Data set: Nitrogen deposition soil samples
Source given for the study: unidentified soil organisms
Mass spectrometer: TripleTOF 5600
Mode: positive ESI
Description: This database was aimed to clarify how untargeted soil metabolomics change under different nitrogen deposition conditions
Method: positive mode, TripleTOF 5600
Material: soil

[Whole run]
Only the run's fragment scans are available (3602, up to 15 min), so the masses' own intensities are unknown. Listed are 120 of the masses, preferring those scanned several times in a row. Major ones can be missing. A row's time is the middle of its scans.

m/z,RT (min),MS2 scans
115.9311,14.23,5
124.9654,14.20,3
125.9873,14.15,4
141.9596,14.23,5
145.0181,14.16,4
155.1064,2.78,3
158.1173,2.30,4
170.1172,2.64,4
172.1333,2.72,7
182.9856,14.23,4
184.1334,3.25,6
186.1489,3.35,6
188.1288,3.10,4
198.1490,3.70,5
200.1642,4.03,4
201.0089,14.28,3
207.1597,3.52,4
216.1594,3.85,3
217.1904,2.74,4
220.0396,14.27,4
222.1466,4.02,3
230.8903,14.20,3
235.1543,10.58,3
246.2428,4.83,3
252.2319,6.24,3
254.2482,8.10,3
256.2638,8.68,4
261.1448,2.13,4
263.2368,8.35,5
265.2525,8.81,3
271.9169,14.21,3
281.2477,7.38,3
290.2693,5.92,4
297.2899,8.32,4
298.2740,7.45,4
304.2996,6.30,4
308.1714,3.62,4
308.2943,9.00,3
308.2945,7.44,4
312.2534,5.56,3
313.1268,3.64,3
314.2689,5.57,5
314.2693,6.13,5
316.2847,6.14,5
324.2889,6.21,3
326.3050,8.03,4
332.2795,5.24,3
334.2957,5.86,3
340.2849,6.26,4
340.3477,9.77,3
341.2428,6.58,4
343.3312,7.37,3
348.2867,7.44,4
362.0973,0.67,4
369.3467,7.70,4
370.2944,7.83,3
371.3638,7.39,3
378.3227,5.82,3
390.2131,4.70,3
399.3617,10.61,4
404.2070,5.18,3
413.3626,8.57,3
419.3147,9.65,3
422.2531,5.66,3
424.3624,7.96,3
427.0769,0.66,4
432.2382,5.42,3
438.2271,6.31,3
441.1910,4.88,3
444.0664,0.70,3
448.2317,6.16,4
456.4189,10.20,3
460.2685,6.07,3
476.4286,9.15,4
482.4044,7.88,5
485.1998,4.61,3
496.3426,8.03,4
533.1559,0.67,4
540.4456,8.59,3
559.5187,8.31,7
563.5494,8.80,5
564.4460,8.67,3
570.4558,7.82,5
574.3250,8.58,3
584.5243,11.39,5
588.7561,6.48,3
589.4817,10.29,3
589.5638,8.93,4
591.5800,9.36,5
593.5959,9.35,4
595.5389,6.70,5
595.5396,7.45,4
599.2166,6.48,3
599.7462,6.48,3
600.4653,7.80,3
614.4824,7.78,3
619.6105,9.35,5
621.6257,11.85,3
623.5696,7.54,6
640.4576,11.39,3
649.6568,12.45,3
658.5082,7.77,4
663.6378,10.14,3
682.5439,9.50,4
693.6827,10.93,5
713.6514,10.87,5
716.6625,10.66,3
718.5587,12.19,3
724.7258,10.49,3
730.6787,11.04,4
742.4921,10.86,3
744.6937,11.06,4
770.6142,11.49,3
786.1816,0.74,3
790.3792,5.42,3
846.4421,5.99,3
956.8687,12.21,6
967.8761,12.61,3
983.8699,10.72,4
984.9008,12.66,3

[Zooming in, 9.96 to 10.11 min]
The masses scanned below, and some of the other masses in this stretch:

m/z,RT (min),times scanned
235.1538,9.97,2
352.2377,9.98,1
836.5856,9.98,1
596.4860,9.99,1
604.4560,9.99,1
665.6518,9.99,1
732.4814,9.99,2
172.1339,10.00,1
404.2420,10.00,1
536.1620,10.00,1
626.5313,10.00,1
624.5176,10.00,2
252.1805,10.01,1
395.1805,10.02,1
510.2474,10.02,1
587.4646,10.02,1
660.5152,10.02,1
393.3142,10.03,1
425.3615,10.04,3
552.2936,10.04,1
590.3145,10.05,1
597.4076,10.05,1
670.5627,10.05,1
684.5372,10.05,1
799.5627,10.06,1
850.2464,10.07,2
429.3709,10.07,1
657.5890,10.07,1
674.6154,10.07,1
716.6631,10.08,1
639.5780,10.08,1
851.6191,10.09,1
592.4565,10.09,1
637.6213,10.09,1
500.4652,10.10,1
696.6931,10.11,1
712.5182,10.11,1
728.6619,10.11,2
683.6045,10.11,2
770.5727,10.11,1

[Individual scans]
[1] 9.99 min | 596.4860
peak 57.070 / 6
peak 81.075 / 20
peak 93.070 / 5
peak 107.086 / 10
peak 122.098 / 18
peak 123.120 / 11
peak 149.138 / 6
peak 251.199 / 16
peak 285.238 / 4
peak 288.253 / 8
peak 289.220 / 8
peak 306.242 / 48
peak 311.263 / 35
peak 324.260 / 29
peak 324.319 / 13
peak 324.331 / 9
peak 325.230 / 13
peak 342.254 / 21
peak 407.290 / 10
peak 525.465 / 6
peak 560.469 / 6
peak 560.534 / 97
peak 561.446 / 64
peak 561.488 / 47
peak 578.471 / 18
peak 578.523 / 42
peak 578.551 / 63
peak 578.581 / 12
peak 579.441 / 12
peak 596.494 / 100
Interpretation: Losses from the precursor: H2O + NH3 to 561.446. Small ions: 149.138 C5H17N4O+, 122.098 C8H12N+, 107.086 C8H11+, 57.070 C4H9+. No confident formula. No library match.

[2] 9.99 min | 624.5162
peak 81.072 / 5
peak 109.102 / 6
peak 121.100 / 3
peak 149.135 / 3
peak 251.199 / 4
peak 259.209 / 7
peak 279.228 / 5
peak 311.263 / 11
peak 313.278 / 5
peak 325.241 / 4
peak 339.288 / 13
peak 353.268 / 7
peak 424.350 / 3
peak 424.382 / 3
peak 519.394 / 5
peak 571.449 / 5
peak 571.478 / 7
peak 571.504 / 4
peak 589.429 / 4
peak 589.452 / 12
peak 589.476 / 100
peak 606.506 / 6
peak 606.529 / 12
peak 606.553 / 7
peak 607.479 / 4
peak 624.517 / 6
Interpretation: Tentative composition C37H70NO6+.

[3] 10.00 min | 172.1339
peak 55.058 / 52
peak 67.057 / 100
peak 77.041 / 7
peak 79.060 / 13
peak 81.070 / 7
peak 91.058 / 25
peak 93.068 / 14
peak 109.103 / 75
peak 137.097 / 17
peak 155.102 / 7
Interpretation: Losses from the precursor: H2O + NH3 to 137.097. Small ions: 109.103 C8H13+. No confident formula. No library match.

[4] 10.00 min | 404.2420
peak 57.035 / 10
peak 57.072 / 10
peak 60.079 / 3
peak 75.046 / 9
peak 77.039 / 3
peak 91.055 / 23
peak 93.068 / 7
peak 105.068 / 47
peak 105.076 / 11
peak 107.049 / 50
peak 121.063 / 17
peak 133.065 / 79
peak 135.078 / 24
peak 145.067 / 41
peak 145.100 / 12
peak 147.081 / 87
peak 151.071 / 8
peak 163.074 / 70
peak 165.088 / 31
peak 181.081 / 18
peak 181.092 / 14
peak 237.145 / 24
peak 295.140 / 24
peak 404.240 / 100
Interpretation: Tentative composition C23H34NO5+. A better scan would help confirm this. (p = 0.89).
Peaks:
- 404.240 C23H34NO5+ (precursor)
- 163.074 C10H11O2+
- 147.081 C10H11O+
- 133.065 C9H9O+
- 107.049 C7H7O+
- 91.055 C7H7+
- 57.035 C3H5O+

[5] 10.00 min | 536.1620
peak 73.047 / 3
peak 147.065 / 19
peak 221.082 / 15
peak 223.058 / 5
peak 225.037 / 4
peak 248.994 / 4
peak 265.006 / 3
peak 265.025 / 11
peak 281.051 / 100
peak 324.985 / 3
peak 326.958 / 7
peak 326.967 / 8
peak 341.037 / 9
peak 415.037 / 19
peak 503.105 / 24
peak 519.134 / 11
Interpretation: Reads as siloxane background ion. (p = 0.95)

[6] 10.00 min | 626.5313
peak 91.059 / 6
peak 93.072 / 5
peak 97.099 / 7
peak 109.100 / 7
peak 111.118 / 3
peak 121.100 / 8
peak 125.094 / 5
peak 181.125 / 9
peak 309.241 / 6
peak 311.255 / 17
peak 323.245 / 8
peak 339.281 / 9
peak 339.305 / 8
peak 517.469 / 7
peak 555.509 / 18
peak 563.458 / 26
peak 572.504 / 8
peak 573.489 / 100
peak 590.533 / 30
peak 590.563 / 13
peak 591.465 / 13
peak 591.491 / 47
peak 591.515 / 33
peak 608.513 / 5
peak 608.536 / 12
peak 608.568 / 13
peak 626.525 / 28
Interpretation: Tentative composition C37H72NO6+. A better scan would help confirm this.

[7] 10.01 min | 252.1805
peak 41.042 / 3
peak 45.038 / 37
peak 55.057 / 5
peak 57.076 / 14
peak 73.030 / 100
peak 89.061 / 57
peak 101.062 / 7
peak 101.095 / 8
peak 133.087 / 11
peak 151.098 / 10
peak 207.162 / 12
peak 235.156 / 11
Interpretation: Composition C11H26NO5+; not identified further. Another ion of the same compound would help confirm this. Some main peaks are unassigned, so the spectrum may be mixed.

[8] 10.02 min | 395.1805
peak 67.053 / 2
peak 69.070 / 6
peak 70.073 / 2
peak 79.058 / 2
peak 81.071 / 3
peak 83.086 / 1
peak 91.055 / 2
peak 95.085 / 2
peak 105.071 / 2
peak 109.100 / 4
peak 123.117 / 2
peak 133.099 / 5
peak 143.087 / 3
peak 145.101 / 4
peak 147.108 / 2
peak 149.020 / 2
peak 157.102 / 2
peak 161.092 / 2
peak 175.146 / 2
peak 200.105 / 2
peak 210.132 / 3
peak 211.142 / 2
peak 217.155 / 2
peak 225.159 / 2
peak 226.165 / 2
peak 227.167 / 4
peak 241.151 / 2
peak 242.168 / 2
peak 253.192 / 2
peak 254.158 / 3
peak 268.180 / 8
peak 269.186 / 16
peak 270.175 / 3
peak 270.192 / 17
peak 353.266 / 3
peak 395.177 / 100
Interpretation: Small ions: 157.102 C12H13+, 91.055 C7H7+, 83.086 C6H11+, 81.071 C6H9+, 69.070 C5H9+. Formula candidates: C19H27N2O7+ 0.13. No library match.

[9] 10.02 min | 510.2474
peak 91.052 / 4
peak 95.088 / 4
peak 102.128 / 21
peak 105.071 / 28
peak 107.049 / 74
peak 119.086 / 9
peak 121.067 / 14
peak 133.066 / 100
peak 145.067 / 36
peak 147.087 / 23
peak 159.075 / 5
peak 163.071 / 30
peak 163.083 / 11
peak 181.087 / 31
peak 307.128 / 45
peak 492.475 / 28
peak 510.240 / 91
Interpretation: Small ions: 119.086 C9H11+, 102.128 C6H16N+. No confident formula. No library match.

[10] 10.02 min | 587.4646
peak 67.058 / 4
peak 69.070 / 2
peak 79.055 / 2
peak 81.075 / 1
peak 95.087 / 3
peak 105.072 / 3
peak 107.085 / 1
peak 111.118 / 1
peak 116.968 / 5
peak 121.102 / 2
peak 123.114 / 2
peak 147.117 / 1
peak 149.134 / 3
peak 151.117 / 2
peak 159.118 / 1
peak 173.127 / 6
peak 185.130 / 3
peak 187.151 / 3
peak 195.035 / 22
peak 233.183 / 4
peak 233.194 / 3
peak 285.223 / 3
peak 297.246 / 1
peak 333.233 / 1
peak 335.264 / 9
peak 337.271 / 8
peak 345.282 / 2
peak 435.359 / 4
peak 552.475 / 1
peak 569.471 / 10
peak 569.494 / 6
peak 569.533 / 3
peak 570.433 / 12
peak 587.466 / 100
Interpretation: Small ions: 149.134 C11H17+, 121.102 C9H13+, 95.087 C7H11+, 79.055 C6H7+, 69.070 C5H9+. No confident formula. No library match.

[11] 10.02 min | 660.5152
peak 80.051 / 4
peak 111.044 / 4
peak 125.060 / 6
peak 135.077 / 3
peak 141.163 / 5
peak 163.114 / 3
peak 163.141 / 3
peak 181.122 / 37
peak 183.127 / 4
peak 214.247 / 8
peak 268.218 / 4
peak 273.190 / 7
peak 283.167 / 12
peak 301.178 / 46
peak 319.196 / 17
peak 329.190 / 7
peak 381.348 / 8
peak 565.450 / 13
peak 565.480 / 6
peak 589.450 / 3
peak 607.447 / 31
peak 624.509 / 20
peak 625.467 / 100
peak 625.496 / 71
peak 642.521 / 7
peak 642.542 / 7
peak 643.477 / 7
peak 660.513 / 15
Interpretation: Tentative composition C40H70NO6+. A better scan would help confirm this.

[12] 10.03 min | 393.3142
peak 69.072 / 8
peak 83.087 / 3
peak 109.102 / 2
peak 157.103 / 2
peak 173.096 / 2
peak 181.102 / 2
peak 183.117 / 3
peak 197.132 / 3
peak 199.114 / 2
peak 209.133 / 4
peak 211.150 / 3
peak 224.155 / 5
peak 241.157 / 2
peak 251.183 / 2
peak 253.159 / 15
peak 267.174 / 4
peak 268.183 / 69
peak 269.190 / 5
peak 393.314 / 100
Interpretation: Tentatively Ergosta-4,6,8(14),22-tetraen-3-one, CC(C)C(C)C=CC(C)C1CCC2=C3C=CC4=CC(=O)CCC4(C)C3CCC21C (C28H40O, [M+H]+). (p = 0.66).
Peaks:
- 393.314 C28H41O+ (precursor)
- 269.190 C19H25O+
- 267.174 C19H23O+
- 253.159 C18H21O+
- 211.150 C16H19+
- 209.133 C16H17+
- 197.132 C15H17+
- 183.117 C14H15+
Ranked candidates for C28H40O [M+H]+:
- Ergosta-4,6,8(14),22-tetraen-3-one, CC(C)C(C)C=CC(C)C1CCC2=C3C=CC4=CC(=O)CCC4(C)C3CCC21C (0.66)
- other (0.34)

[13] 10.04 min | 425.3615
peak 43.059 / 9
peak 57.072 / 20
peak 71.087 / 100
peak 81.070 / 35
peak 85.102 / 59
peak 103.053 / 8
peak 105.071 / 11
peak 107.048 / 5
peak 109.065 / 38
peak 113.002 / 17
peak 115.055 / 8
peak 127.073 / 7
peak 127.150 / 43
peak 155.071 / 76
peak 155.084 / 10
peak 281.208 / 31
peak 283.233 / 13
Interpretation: Composition C26H49O4+; not identified further. A better scan would help confirm this.

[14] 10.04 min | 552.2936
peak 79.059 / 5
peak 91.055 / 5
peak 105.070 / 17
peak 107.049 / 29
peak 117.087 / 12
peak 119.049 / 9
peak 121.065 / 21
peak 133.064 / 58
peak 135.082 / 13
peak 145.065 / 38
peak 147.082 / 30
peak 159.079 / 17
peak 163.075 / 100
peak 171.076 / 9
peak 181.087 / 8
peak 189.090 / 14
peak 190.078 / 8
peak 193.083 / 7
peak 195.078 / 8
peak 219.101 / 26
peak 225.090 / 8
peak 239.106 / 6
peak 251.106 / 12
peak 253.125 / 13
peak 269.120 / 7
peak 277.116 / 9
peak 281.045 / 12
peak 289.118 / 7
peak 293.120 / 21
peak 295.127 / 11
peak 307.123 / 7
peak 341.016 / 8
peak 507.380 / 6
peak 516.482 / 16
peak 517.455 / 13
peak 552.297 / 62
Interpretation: Tentative composition C32H42NO7+. A better scan would help confirm this. (p = 0.76).
Peaks:
- 552.297 C32H42NO7+ (precursor)
- 281.045 C16H9O5+
- 251.106 C17H15O2+
- 239.106 C16H15O2+
- 225.090 C15H13O2+
- 219.101 C13H15O3+
- 189.090 C12H13O2+
- 181.087 C10H13O3+
- 163.075 C10H11O2+
- 159.079 C11H11O+
- 147.082 C10H11O+
- 145.065 C10H9O+
- 135.082 C9H11O+
- 133.064 C9H9O+
- 121.065 C8H9O+
- 119.049 C8H7O+
- 107.049 C7H7O+
- 105.070 C8H9+
- 91.055 C7H7+

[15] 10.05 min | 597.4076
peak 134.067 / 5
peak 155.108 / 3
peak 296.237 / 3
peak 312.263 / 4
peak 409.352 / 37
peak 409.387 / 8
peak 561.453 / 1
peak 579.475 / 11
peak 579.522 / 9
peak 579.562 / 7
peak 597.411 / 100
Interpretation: Tentative composition C35H58NaO6+. Another ion of the same compound would help confirm this.

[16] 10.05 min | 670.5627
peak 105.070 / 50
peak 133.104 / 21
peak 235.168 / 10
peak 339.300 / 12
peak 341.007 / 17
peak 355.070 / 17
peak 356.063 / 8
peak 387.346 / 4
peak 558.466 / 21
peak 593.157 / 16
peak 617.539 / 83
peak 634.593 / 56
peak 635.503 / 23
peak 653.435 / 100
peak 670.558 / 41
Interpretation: Tentative composition C39H76NO7+. Another ion of the same compound would help confirm this.

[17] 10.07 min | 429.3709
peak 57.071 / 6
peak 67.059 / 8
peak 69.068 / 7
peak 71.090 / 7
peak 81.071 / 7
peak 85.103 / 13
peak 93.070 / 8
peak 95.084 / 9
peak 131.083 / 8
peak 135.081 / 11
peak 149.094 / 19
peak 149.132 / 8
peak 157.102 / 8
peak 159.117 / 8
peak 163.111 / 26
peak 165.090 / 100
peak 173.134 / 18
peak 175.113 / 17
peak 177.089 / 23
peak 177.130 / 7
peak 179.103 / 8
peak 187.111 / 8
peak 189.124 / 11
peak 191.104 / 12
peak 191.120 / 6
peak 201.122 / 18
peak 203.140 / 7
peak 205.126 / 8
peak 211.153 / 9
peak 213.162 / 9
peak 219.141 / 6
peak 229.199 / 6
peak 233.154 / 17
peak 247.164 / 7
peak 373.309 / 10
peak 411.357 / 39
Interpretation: Losses from the precursor: C4H8 to 373.309. Small ions: 85.103 C6H13+, 81.071 C6H9+, 69.068 C5H9+, 57.071 C4H9+. Formula candidates: C24H49N2O4+ 0.30. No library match.

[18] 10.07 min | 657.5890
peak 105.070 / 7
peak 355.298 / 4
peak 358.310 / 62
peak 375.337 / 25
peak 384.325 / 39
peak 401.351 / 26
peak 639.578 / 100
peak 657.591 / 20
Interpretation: Ion C42H77N2O3+, likely [M+H]+ of C42H76N2O3; structure open. (p = 0.85).
Peaks:
- 657.591 C42H77N2O3+ (precursor)
- 639.578 C42H75N2O2+ (H2O lost)
- 401.351 C26H45N2O+
- 384.325 C26H42NO+
- 375.337 C24H43N2O+
- 358.310 C24H40NO+
- 105.070 C8H9+

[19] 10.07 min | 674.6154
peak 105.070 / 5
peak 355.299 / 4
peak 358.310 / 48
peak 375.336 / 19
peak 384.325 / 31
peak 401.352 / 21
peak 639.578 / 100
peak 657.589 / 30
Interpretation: Comes out with scan 18, and the two masses fit one molecule, C42H76N2O3, as [M+H]+ there and [M+NH4]+ here. From this scan alone: Losses from the precursor: NH3 to 657.589, H2O + NH3 to 639.578. Small ions: 105.070 C8H9+. Formula candidates: C42H80N3O3+ 0.30. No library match.

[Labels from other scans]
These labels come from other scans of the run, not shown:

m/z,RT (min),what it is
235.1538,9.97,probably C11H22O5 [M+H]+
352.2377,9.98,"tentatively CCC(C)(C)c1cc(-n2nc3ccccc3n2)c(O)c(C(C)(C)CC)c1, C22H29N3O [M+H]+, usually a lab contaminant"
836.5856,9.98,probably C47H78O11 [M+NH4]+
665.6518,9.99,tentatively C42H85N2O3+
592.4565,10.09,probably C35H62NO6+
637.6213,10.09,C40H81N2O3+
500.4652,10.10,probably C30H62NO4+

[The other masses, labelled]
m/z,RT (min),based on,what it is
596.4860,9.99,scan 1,unknown
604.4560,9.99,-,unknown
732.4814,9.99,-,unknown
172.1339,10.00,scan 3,unknown
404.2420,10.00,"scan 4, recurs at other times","tentatively C23H34NO5+ (perhaps background, or a peak's tail)"
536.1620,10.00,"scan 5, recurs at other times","probably a siloxane background ion (perhaps background, or a peak's tail)"
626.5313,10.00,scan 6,tentatively C37H72NO6+
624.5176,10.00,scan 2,tentatively C37H70NO6+
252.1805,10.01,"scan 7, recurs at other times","probably C11H26NO5+ (the spectrum may be mixed) (perhaps background, or a peak's tail)"
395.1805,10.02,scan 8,unknown
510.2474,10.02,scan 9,unknown
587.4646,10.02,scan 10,unknown
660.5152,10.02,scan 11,tentatively C40H70NO6+
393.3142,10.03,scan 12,"tentatively Ergosta-4,6,8(14),22-tetraen-3-one, C28H40O [M+H]+"
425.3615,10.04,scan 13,probably C26H49O4+
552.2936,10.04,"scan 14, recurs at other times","tentatively C32H42NO7+ (perhaps background, or a peak's tail)"
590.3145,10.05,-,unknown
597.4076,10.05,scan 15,tentatively C35H58NaO6+
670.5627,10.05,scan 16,tentatively C39H76NO7+
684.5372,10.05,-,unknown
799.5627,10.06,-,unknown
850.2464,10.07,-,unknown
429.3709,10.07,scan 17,unknown
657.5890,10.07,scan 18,probably C42H76N2O3 [M+H]+
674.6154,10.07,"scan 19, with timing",probably [M+NH4]+ of the molecule that gives 657.5890 (C42H76N2O3)
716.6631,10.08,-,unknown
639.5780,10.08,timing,probably [M+H-H2O]+ of the molecule that gives 657.5890 (C42H76N2O3)
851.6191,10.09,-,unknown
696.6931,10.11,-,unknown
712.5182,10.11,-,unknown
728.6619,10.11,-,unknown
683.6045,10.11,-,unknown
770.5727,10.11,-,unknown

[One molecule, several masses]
- At 10.07 min, 3 masses probably come from one molecule, C42H76N2O3: 657.5890 [M+H]+, 674.6154 [M+NH4]+ and 639.5780 [M+H-H2O]+.